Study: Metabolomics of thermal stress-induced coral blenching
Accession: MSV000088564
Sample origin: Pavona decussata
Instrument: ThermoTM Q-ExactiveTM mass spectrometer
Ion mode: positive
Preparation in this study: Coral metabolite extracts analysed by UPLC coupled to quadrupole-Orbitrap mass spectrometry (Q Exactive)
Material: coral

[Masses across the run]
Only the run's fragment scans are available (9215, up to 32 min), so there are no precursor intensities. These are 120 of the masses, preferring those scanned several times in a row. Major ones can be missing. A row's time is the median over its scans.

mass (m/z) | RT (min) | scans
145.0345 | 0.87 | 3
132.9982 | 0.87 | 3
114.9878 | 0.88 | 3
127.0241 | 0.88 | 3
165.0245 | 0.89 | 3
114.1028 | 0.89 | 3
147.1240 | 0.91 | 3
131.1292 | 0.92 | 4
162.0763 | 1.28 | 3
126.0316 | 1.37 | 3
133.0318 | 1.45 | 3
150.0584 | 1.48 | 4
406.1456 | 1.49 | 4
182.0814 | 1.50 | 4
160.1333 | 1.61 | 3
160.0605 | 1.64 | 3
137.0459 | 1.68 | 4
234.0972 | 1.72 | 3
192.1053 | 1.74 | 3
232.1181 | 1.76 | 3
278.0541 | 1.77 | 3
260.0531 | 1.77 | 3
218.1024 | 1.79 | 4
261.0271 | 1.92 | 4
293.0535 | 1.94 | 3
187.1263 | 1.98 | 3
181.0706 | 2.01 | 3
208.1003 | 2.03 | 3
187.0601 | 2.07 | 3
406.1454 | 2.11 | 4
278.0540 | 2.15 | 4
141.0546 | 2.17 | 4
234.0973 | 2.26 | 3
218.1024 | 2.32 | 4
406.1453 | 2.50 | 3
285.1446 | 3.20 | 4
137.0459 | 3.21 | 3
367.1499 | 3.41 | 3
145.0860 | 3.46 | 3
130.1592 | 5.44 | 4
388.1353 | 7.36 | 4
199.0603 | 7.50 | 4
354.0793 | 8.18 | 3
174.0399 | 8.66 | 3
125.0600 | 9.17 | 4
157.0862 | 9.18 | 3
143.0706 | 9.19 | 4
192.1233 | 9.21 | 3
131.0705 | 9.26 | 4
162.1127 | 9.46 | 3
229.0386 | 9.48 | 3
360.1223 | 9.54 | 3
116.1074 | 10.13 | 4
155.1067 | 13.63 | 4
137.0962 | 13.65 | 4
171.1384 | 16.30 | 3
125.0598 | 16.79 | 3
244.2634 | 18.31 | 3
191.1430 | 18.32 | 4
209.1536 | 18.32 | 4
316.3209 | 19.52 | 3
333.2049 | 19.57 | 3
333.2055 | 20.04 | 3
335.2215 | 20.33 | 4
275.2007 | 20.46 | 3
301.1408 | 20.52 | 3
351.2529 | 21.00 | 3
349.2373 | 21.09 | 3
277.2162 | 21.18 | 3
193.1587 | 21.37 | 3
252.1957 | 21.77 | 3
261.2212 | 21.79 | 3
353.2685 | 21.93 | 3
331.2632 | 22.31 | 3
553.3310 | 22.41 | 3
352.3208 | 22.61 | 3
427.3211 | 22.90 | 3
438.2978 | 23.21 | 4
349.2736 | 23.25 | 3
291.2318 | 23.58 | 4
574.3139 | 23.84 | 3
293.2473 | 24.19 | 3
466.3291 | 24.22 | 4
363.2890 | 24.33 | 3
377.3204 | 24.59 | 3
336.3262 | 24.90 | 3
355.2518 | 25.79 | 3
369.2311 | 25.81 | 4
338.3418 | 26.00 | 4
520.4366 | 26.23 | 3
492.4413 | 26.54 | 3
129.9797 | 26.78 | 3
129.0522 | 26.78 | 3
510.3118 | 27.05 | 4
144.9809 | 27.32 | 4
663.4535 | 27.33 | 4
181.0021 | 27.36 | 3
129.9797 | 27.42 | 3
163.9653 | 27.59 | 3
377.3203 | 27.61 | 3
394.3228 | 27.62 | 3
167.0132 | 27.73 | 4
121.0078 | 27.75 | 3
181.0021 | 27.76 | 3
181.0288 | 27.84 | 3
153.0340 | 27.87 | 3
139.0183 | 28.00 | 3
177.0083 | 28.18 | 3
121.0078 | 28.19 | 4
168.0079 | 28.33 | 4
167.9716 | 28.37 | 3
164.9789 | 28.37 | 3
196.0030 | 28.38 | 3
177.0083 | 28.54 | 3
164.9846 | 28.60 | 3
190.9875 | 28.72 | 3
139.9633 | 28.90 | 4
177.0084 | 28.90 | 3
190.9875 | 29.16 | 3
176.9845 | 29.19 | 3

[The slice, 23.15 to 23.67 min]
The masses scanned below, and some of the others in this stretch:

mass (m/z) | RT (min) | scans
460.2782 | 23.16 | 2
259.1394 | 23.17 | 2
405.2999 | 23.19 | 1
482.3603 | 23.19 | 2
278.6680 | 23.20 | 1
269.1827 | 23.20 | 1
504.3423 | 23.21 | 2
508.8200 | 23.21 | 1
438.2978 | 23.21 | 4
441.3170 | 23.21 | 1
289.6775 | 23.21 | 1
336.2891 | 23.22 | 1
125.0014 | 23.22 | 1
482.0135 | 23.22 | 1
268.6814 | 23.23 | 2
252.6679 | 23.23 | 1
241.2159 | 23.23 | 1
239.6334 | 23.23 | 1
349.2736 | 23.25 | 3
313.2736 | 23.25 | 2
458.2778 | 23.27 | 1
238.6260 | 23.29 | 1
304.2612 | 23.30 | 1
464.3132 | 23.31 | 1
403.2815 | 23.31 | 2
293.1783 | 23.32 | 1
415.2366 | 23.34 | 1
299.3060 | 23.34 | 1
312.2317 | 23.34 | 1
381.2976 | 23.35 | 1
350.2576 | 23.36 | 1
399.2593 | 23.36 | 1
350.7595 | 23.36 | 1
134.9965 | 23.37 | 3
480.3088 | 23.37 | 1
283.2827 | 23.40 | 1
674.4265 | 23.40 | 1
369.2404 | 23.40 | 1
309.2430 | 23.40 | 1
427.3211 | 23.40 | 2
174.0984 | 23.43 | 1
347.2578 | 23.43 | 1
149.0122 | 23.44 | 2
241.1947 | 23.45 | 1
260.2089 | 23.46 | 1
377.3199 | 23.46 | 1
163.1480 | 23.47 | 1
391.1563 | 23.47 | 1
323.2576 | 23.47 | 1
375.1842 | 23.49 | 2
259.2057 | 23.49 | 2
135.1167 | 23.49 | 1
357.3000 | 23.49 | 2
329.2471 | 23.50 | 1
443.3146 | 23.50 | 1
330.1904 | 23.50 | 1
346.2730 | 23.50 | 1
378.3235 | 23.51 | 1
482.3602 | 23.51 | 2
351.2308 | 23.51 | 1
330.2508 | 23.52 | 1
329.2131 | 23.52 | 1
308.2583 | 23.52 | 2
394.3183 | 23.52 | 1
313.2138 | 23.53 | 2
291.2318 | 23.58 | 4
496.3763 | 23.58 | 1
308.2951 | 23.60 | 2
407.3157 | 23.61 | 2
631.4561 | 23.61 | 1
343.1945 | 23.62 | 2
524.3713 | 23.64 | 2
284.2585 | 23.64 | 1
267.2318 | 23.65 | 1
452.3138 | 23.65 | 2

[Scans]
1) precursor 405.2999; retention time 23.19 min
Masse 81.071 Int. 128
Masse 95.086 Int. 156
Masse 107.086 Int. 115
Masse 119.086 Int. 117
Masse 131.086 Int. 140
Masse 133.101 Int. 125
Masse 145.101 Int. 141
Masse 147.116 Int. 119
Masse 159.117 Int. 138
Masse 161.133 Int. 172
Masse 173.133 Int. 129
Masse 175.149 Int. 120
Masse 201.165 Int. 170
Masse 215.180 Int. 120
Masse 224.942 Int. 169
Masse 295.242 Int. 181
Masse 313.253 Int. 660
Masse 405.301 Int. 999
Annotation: The ion is C25H41O4+.
Annotated peaks: m/z 81.071 C6H9+; m/z 95.086 C7H11+; m/z 107.086 C8H11+; m/z 119.086 C9H11+; m/z 131.086 C10H11+; m/z 133.101 C10H13+; m/z 145.101 C11H13+; m/z 147.116 C11H15+; m/z 159.117 C12H15+; m/z 161.133 C12H17+; m/z 173.133 C13H17+; m/z 175.149 C13H19+; m/z 201.165 C15H21+; m/z 215.180 C16H23+ (loss of C9H18O4); m/z 295.242 C22H31+; m/z 313.253 C22H33O+ (loss of C3H8O3); m/z 405.301 C25H41O4+ (precursor)

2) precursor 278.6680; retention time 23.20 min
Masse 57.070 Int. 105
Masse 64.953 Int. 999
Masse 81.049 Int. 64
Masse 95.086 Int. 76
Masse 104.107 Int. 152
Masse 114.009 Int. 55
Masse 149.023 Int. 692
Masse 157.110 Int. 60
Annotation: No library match. No confident formula. Fragments with one fitting formula: 57.070 C4H9+.

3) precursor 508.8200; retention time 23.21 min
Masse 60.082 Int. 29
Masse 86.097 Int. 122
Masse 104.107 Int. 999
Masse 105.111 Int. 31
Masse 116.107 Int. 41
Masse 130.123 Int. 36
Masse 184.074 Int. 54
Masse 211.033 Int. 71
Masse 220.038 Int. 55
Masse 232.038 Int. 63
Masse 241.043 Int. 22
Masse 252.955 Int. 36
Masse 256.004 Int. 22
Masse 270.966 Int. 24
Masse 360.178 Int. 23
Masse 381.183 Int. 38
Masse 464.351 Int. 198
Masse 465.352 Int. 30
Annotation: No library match. No confident formula. Fragments with one fitting formula: 104.107 C5H14NO+, 86.097 C5H12N+. Possible markers: 104.107 (choline).

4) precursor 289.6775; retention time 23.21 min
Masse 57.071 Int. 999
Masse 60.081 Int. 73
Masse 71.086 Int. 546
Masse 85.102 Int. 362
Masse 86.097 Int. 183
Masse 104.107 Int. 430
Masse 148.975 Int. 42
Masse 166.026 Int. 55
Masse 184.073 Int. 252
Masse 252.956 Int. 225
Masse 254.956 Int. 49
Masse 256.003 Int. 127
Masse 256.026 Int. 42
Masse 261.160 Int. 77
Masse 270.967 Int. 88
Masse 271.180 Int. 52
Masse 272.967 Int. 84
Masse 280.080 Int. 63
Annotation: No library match. No confident formula. Fragments with one fitting formula: 86.097 C5H12N+, 85.102 C6H13+, 71.086 C5H11+, 60.081 C3H10N+, 57.071 C4H9+.

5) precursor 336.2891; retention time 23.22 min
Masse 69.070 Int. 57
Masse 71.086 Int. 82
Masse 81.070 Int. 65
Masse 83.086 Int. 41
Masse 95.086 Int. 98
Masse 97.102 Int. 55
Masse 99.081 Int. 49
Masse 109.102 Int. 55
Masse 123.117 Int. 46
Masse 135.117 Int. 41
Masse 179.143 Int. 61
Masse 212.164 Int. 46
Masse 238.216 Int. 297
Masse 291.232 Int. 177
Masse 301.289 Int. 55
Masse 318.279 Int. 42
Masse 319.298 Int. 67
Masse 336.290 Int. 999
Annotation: Likely formula C21H37NO2 ([M+H]+, ion C21H38NO2+).
Annotated peaks: m/z 69.070 C5H9+; m/z 71.086 C5H11+; m/z 81.070 C6H9+; m/z 83.086 C6H11+; m/z 95.086 C7H11+; m/z 97.102 C7H13+; m/z 99.081 C6H11O+; m/z 109.102 C8H13+; m/z 123.117 C9H15+; m/z 135.117 C10H15+; m/z 179.143 C12H19O+ (loss of C9H19NO); m/z 212.164 C12H22NO2+ (loss of C9H16); m/z 238.216 C15H28NO+ (loss of C6H10O); m/z 291.232 C19H31O2+ (loss of C2H7N); m/z 336.290 C21H38NO2+ (precursor)

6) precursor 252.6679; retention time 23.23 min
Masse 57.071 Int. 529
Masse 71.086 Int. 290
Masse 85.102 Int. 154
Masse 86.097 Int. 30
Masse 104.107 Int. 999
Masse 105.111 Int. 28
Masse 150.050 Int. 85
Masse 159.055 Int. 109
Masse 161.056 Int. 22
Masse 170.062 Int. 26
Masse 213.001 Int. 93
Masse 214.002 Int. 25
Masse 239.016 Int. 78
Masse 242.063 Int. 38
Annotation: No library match. No confident formula.

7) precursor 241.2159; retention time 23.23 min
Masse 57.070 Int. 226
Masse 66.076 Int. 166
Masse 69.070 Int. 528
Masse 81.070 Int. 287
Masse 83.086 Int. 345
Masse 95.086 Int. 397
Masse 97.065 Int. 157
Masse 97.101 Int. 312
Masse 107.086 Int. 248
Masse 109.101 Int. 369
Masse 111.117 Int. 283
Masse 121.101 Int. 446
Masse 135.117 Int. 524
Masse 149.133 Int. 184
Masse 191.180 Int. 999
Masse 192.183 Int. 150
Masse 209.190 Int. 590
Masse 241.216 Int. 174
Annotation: Likely formula C15H28O2 ([M+H]+, ion C15H29O2+).
Annotated peaks: m/z 57.070 C4H9+ (loss of C11H20O2); m/z 69.070 C5H9+ (loss of C10H20O2); m/z 81.070 C6H9+ (loss of C9H20O2); m/z 83.086 C6H11+ (loss of C9H18O2); m/z 95.086 C7H11+ (loss of C8H18O2); m/z 97.065 C6H9O+ (loss of C9H20O); m/z 97.101 C7H13+ (loss of C8H16O2); m/z 107.086 C8H11+; m/z 109.101 C8H13+ (loss of C7H16O2); m/z 111.117 C8H15+ (loss of C7H14O2); m/z 121.101 C9H13+; m/z 191.180 C14H23+; m/z 209.190 C14H25O+ (loss of CH4O); m/z 241.216 C15H29O2+ (precursor)

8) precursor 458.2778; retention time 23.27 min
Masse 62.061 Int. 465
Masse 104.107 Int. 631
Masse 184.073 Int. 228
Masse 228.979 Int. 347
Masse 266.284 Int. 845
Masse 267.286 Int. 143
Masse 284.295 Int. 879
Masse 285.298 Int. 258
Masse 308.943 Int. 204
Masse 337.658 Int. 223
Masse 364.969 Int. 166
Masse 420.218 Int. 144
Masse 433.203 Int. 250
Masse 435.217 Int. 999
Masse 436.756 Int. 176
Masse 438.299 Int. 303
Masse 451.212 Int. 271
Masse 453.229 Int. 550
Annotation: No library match. No confident formula. Fragments with one fitting formula: 104.107 C5H14NO+, 62.061 C2H8NO+. Possible markers: 104.107 (choline).

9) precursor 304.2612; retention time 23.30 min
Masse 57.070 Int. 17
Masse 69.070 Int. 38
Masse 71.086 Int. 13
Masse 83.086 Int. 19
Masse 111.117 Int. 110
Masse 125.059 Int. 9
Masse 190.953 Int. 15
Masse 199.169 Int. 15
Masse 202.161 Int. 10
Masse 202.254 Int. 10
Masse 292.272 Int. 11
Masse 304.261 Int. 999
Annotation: The ion is C18H35NNaO+. Another ion of the same compound would help confirm this.
Annotated peaks: m/z 57.070 C4H9+; m/z 69.070 C5H9+; m/z 71.086 C5H11+; m/z 83.086 C6H11+; m/z 111.117 C8H15+ (loss of C10H20NNaO); m/z 304.261 C18H35NNaO+ (precursor)

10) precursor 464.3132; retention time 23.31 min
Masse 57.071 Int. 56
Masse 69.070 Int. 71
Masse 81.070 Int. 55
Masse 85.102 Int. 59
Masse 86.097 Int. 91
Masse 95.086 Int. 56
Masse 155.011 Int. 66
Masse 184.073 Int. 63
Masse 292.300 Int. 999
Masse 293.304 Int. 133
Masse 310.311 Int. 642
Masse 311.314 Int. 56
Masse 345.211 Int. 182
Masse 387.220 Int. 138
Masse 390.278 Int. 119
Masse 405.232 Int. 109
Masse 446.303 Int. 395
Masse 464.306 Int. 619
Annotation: C23H46NO6P, [M+H]+: LPE O-18:2 or an isomer (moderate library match).
Annotated peaks: m/z 81.070 C6H9+; m/z 95.086 C7H11+; m/z 155.011 C3H8O5P+; m/z 292.300 C20H38N+ (loss of C3H9O6P); m/z 310.311 C20H40NO+ (loss of C3H7O5P); m/z 390.278 C20H41NO4P+ (loss of C3H6O2); m/z 446.303 C23H45NO5P+ (loss of H2O)

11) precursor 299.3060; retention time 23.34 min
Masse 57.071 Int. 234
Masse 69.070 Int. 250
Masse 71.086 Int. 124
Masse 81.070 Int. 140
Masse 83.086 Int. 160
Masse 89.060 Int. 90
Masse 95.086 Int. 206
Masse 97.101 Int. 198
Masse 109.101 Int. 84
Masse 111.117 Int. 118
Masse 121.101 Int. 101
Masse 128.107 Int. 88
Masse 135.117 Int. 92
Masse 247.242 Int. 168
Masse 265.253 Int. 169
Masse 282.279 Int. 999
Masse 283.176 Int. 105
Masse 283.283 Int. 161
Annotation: Tentative composition C18H39N2O+.
Annotated peaks: m/z 57.071 C4H9+; m/z 69.070 C5H9+; m/z 71.086 C5H11+; m/z 81.070 C6H9+; m/z 83.086 C6H11+; m/z 95.086 C7H11+; m/z 97.101 C7H13+; m/z 109.101 C8H13+; m/z 111.117 C8H15+ (loss of C10H24N2O); m/z 121.101 C9H13+; m/z 128.107 C7H14NO+ (loss of C11H25N); m/z 135.117 C10H15+; m/z 282.279 C18H36NO+ (loss of NH3)

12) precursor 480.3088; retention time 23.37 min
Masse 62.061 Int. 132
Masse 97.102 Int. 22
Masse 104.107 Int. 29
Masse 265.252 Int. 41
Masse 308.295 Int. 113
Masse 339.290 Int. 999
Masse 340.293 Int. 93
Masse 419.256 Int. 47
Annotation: Lipid: LPE 18:1 (C23H46NO7P, [M+H]+). The chain is known only by its carbons and double bonds.
Annotated peaks: m/z 62.061 C2H8NO+; m/z 265.252 C18H33O+; m/z 308.295 C20H38NO+ (loss of C3H9O6P); m/z 339.290 C21H39O3+ (loss of C2H8NO4P); m/z 419.256 C21H40O6P+ (loss of C2H7NO)

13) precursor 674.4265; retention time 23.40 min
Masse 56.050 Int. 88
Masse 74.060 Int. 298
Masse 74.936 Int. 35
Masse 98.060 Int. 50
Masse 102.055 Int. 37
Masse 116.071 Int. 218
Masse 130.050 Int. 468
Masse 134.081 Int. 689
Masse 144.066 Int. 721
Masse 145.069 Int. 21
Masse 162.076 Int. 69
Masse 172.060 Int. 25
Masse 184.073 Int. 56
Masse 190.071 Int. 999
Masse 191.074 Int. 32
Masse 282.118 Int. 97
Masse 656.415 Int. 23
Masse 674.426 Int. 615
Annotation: Level 4: C38H59NO9 | [M+H]+.
Annotated peaks: m/z 56.050 C3H6N+; m/z 74.060 C3H8NO+; m/z 98.060 C5H8NO+; m/z 116.071 C5H10NO2+; m/z 130.050 C5H8NO3+; m/z 134.081 C5H12NO3+; m/z 144.066 C6H10NO3+; m/z 162.076 C6H12NO4+; m/z 190.071 C7H12NO5+; m/z 282.118 C10H20NO8+; m/z 674.426 C38H60NO9+ (precursor)

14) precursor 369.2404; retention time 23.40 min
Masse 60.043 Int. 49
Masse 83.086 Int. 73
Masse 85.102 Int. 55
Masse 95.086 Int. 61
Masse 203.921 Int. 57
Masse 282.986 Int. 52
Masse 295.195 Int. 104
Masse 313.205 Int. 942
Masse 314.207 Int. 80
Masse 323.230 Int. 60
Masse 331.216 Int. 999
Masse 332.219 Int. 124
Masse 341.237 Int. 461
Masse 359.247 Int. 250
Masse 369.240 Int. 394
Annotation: The ion is C22H34NaO3+. Another ion of the same compound would help confirm this. Much of the strong signal is not assigned to this ion.

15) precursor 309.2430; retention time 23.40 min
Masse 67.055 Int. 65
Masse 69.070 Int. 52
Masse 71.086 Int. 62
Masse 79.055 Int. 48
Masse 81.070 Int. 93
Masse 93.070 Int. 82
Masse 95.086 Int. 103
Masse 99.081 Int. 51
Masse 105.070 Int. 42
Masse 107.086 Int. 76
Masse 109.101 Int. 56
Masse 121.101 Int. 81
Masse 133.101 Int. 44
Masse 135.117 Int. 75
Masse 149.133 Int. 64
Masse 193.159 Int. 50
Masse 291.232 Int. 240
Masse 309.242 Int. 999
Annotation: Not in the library, but it fragments like FA 18:3;O offset by +14.0157 = +CH2. That gives C19H32O3 ([M+H]+). Reads as one more CH2 (methylated form or homolog). Treat the relationship as a lead only.
Annotated peaks: m/z 67.055 C5H7+; m/z 69.070 C5H9+; m/z 71.086 C5H11+; m/z 79.055 C6H7+; m/z 81.070 C6H9+; m/z 93.070 C7H9+; m/z 95.086 C7H11+; m/z 99.081 C6H11O+; m/z 105.070 C8H9+; m/z 107.086 C8H11+; m/z 109.101 C8H13+; m/z 121.101 C9H13+ (loss of C10H20O3); m/z 133.101 C10H13+ (loss of C9H20O3); m/z 135.117 C10H15+ (loss of C9H18O3); m/z 149.133 C11H17+ (loss of C8H16O3); m/z 193.159 C13H21O+ (loss of C6H12O2); m/z 291.232 C19H31O2+ (loss of H2O); m/z 309.242 C19H33O3+ (precursor)

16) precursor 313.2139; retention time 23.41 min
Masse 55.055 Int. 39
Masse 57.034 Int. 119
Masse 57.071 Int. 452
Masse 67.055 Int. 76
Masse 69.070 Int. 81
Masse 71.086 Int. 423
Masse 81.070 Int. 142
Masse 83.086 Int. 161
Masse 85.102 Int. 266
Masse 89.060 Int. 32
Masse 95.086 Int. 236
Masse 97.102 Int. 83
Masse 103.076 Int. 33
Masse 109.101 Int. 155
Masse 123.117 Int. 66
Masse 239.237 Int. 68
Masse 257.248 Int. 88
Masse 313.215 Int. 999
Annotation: The ion is C19H30NaO2+. Another ion of the same compound would help confirm this.
Annotated peaks: m/z 55.055 C4H7+; m/z 57.034 C3H5O+; m/z 57.071 C4H9+; m/z 67.055 C5H7+; m/z 69.070 C5H9+; m/z 71.086 C5H11+; m/z 81.070 C6H9+; m/z 83.086 C6H11+; m/z 85.102 C6H13+; m/z 95.086 C7H11+; m/z 97.102 C7H13+; m/z 103.076 C5H11O2+; m/z 109.101 C8H13+; m/z 123.117 C9H15+ (loss of C10H15NaO2); m/z 313.215 C19H30NaO2+ (precursor)

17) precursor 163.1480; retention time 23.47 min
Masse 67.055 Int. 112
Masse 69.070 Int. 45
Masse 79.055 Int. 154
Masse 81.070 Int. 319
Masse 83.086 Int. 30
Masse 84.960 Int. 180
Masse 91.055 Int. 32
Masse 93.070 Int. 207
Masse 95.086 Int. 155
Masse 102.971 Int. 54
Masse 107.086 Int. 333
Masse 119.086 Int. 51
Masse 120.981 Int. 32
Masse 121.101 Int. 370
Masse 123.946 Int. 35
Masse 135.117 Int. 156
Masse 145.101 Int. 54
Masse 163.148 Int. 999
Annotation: The ion is C12H19+.
Annotated peaks: m/z 67.055 C5H7+ (loss of C7H12); m/z 69.070 C5H9+ (loss of C7H10); m/z 79.055 C6H7+ (loss of C6H12); m/z 81.070 C6H9+ (loss of C6H10); m/z 83.086 C6H11+ (loss of C6H8); m/z 91.055 C7H7+ (loss of C5H12); m/z 93.070 C7H9+ (loss of C5H10); m/z 95.086 C7H11+ (loss of C5H8); m/z 107.086 C8H11+ (loss of C4H8); m/z 119.086 C9H11+ (loss of C3H8); m/z 121.101 C9H13+ (loss of C3H6); m/z 135.117 C10H15+ (loss of C2H4); m/z 163.148 C12H19+ (precursor)

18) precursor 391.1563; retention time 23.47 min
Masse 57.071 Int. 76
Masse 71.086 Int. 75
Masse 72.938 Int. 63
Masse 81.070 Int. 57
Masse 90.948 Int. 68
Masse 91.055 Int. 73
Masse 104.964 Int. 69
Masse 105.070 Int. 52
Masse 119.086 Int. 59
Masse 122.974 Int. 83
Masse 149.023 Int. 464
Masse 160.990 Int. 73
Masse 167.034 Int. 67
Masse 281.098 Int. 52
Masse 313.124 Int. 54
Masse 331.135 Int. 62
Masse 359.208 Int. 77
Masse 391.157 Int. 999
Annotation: Reads as iron adduct ion (FeC18H29N3O3+). A better scan would help confirm this.

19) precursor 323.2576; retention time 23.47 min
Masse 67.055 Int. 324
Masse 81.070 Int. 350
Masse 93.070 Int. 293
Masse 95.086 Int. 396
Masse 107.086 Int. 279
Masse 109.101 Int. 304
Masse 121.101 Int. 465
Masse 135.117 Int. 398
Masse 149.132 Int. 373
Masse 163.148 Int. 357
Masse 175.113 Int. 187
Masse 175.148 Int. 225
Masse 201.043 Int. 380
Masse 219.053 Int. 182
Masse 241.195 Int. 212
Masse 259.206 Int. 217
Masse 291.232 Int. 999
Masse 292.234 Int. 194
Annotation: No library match. No confident formula. Mass differences fit CH4O to 291.232. Fragments with one fitting formula: 163.148 C12H19+, 149.132 C11H17+, 135.117 C10H15+, 121.101 C9H13+, 109.101 C8H13+, 107.086 C8H11+, 95.086 C7H11+, 93.070 C7H9+, 81.070 C6H9+, 67.055 C5H7+.

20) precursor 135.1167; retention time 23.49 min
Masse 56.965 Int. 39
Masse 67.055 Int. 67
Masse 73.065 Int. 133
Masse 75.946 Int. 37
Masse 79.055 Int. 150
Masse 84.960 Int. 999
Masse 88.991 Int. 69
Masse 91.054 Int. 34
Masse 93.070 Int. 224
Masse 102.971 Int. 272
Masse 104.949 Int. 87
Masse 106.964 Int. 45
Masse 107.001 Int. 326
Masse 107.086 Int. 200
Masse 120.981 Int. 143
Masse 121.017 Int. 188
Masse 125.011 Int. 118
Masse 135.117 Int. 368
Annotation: The ion is C10H15+. May be an in-source fragment. Much of the strong signal is not assigned to this ion.

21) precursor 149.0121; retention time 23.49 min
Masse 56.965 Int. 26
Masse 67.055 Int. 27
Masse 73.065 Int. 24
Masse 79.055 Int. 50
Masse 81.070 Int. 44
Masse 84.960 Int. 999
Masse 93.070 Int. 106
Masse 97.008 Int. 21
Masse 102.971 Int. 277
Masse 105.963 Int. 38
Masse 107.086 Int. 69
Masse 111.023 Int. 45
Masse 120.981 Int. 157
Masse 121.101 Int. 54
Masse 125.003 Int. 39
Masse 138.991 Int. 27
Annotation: Reads as calcium adduct ion (CaC3H9O4+).

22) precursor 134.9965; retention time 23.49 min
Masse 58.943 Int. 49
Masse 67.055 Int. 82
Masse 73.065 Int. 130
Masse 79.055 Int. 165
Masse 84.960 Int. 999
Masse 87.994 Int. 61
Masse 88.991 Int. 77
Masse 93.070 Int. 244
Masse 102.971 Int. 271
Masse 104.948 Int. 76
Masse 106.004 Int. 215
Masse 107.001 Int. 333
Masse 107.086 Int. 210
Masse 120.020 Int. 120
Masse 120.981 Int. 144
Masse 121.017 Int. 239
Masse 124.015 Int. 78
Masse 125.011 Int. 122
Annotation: Reads as metal adduct ion.

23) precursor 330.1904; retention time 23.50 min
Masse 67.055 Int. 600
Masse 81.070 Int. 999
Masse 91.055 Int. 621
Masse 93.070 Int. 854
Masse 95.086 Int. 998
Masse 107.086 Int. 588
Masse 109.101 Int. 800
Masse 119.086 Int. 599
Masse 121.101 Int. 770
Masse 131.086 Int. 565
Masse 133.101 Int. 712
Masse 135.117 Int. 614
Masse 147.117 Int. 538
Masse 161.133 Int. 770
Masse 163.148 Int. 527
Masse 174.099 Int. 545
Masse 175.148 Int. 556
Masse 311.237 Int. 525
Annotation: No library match. Formula candidates: C16H28NO6+, score 0.37. Fragments with one fitting formula: 163.148 C12H19+, 161.133 C12H17+, 147.117 C11H15+, 135.117 C10H15+, 133.101 C10H13+, 131.086 C10H11+, 121.101 C9H13+, 119.086 C9H11+, 109.101 C8H13+, 107.086 C8H11+, 95.086 C7H11+, 93.070 C7H9+, 91.055 C7H7+, 81.070 C6H9+, 67.055 C5H7+. Possible markers: 91.055 (benzyl or tropylium).

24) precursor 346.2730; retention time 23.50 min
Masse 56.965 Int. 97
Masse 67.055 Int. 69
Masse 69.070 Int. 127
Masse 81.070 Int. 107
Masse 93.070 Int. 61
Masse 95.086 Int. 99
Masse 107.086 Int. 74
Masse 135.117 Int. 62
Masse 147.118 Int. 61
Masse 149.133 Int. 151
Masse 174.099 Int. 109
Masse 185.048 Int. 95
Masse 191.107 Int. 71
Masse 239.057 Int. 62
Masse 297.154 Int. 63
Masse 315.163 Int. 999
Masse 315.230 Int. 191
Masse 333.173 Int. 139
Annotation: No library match. No confident formula. Fragments with one fitting formula: 149.133 C11H17+, 135.117 C10H15+, 107.086 C8H11+, 95.086 C7H11+, 93.070 C7H9+, 81.070 C6H9+, 69.070 C5H9+, 67.055 C5H7+.

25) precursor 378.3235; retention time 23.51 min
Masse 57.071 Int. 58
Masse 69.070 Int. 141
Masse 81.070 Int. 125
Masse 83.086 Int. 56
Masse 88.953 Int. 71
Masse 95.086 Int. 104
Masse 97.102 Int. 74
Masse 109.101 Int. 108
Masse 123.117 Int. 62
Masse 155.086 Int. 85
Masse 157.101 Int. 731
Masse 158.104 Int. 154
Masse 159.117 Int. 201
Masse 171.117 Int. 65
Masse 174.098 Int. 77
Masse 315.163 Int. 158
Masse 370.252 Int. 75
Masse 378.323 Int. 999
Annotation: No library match. No confident formula. Fragments with one fitting formula: 171.117 C13H15+, 159.117 C12H15+, 157.101 C12H13+, 155.086 C12H11+, 123.117 C9H15+, 109.101 C8H13+, 97.102 C7H13+, 95.086 C7H11+, 83.086 C6H11+, 81.070 C6H9+, 69.070 C5H9+, 57.071 C4H9+.

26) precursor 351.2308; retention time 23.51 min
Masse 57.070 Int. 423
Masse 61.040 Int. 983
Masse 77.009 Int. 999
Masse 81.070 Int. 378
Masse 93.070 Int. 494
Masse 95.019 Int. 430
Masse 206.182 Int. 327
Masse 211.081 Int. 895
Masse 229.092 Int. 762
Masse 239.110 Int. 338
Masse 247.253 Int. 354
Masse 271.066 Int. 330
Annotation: Tentative composition C22H32NaO2+. Another ion of the same compound would help confirm this.

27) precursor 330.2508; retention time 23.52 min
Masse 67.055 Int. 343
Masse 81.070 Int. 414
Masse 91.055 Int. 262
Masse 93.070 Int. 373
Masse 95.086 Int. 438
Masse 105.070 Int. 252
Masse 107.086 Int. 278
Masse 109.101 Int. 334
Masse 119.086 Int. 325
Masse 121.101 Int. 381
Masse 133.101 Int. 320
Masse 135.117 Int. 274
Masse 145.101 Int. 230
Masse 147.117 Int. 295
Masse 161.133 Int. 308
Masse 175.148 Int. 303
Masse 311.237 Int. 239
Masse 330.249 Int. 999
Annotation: The ion is C22H33O2+. What was isolated is the M+1 isotope of that ion.

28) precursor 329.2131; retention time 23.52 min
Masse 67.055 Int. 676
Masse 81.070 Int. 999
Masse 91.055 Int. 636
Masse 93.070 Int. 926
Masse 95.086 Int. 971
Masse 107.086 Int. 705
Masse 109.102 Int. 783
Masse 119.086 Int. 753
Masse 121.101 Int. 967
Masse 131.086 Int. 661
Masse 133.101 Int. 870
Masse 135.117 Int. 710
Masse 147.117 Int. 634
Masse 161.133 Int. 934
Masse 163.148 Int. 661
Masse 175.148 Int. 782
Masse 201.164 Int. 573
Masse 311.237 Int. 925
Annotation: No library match. No confident formula. Fragments with one fitting formula: 163.148 C12H19+, 161.133 C12H17+, 135.117 C10H15+, 133.101 C10H13+, 131.086 C10H11+, 121.101 C9H13+, 119.086 C9H11+, 109.102 C8H13+, 107.086 C8H11+, 95.086 C7H11+, 93.070 C7H9+, 91.055 C7H7+, 81.070 C6H9+, 67.055 C5H7+. Possible markers: 91.055 (benzyl or tropylium).

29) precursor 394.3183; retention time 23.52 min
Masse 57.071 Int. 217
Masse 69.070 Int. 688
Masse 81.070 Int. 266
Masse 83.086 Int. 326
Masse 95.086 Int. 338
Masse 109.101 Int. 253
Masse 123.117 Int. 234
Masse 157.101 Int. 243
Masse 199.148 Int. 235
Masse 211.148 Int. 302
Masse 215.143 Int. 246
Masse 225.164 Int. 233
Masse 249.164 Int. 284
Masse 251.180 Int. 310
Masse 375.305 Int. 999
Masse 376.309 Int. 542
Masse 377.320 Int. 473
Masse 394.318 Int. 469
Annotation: Tentative composition C28H41O+. What was isolated is the M+1 isotope of that ion.

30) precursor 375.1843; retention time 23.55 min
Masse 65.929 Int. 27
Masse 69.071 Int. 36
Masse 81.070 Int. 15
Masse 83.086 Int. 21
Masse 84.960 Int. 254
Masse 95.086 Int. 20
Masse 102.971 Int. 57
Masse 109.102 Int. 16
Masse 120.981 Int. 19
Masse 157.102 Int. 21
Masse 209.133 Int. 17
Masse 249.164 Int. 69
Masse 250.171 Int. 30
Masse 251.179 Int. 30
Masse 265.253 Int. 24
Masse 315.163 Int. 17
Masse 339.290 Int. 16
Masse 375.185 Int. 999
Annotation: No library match. No confident formula. Fragments with one fitting formula: 157.102 C12H13+, 109.102 C8H13+, 95.086 C7H11+, 83.086 C6H11+, 81.070 C6H9+, 69.071 C5H9+.

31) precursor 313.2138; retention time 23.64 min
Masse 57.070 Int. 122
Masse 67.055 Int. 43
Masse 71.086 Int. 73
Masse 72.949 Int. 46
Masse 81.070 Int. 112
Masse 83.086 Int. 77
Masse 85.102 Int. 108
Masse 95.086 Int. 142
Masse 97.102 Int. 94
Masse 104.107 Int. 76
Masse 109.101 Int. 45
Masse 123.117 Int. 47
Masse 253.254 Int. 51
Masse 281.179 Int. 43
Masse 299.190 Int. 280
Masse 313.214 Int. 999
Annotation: The ion is C19H30NaO2+. Another ion of the same compound would help confirm this.
Annotated peaks: m/z 57.070 C4H9+; m/z 67.055 C5H7+; m/z 71.086 C5H11+; m/z 81.070 C6H9+; m/z 83.086 C6H11+; m/z 85.102 C6H13+; m/z 95.086 C7H11+; m/z 97.102 C7H13+; m/z 109.101 C8H13+; m/z 123.117 C9H15+ (loss of C10H15NaO2); m/z 313.214 C19H30NaO2+ (precursor)

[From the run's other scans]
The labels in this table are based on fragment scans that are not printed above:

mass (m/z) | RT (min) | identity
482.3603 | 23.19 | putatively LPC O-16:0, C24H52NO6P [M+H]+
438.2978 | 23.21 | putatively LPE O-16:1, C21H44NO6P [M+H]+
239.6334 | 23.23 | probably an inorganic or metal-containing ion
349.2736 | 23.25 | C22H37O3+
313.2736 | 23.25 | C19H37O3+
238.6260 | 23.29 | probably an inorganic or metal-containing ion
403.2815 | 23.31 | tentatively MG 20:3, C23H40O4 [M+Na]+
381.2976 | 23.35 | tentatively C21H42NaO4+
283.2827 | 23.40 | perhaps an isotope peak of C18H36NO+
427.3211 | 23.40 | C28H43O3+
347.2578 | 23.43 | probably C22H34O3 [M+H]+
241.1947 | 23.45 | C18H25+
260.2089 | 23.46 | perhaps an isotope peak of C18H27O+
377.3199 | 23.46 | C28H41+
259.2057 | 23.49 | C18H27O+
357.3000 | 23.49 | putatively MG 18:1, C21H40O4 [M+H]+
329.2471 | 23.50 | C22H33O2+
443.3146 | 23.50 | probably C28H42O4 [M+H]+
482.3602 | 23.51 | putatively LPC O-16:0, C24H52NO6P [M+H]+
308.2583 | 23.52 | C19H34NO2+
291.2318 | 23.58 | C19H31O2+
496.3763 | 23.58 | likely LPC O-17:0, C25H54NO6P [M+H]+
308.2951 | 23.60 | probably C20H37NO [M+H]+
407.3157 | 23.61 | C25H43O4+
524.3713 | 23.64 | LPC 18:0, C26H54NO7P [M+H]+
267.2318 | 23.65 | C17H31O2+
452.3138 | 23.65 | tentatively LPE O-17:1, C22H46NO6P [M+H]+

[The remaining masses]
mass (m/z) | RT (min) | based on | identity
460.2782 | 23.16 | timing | probably [M+Na]+ of the molecule that gives 438.2978 (putatively LPE O-16:1)
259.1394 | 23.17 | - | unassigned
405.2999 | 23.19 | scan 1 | C25H41O4+
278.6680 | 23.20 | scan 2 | unassigned
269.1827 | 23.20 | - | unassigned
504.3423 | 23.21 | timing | probably [M+Na]+ of the molecule that gives 482.3603 (putatively LPC O-16:0)
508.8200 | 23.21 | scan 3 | unassigned
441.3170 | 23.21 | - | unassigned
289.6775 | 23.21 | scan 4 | unassigned
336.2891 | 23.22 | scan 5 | probably C21H37NO2 [M+H]+
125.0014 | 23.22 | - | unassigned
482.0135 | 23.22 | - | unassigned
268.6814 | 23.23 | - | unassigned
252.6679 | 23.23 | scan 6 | unassigned
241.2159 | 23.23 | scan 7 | probably C15H28O2 [M+H]+
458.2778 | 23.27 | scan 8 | unassigned
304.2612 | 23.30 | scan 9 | probably C18H35NNaO+
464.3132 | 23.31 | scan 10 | tentatively LPE O-18:2 or an isomer, C23H46NO6P [M+H]+
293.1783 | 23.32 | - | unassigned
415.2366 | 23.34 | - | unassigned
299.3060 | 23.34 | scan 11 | tentatively C18H39N2O+
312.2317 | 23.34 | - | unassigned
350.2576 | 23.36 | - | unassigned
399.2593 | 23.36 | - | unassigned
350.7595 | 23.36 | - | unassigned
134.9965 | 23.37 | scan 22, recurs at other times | probably a metal adduct ion (perhaps background, or a peak's tail)
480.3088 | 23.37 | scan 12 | LPE 18:1, C23H46NO7P [M+H]+
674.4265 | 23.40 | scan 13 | probably C38H59NO9 [M+H]+
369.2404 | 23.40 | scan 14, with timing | probably [M+Na]+ of the molecule that gives 347.2578 (C22H34O3)
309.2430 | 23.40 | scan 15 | probably C19H32O3 [M+H]+
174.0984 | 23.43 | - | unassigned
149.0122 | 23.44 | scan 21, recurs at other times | probably a calcium adduct ion (perhaps background, or a peak's tail)
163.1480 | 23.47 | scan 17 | C12H19+
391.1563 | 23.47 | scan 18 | probably an iron adduct ion
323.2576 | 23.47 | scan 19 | unassigned
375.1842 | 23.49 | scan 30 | unassigned
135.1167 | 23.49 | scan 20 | probably C10H15+ (the spectrum may be mixed)
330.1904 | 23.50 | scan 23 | unassigned
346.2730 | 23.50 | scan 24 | unassigned
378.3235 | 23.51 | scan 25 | unassigned
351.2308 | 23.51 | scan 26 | tentatively C22H32NaO2+
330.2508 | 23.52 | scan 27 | perhaps an isotope peak of C22H33O2+
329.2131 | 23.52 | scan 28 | unassigned
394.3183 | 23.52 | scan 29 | perhaps an isotope peak of C28H41O+
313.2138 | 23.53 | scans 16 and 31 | probably C19H30NaO2+
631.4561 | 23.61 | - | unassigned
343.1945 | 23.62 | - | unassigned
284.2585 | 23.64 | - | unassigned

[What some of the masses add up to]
- At 23.19 min, 2 masses probably come from one molecule, putatively LPC O-16:0 (C24H52NO6P): 482.3603 [M+H]+ and 504.3423 [M+Na]+.
- At 23.21 min, 2 masses probably come from one molecule, putatively LPE O-16:1 (C21H44NO6P): 438.2978 [M+H]+ and 460.2782 [M+Na]+.
- At 23.43 min, 2 masses probably come from one molecule, C22H34O3: 347.2578 [M+H]+ and 369.2404 [M+Na]+.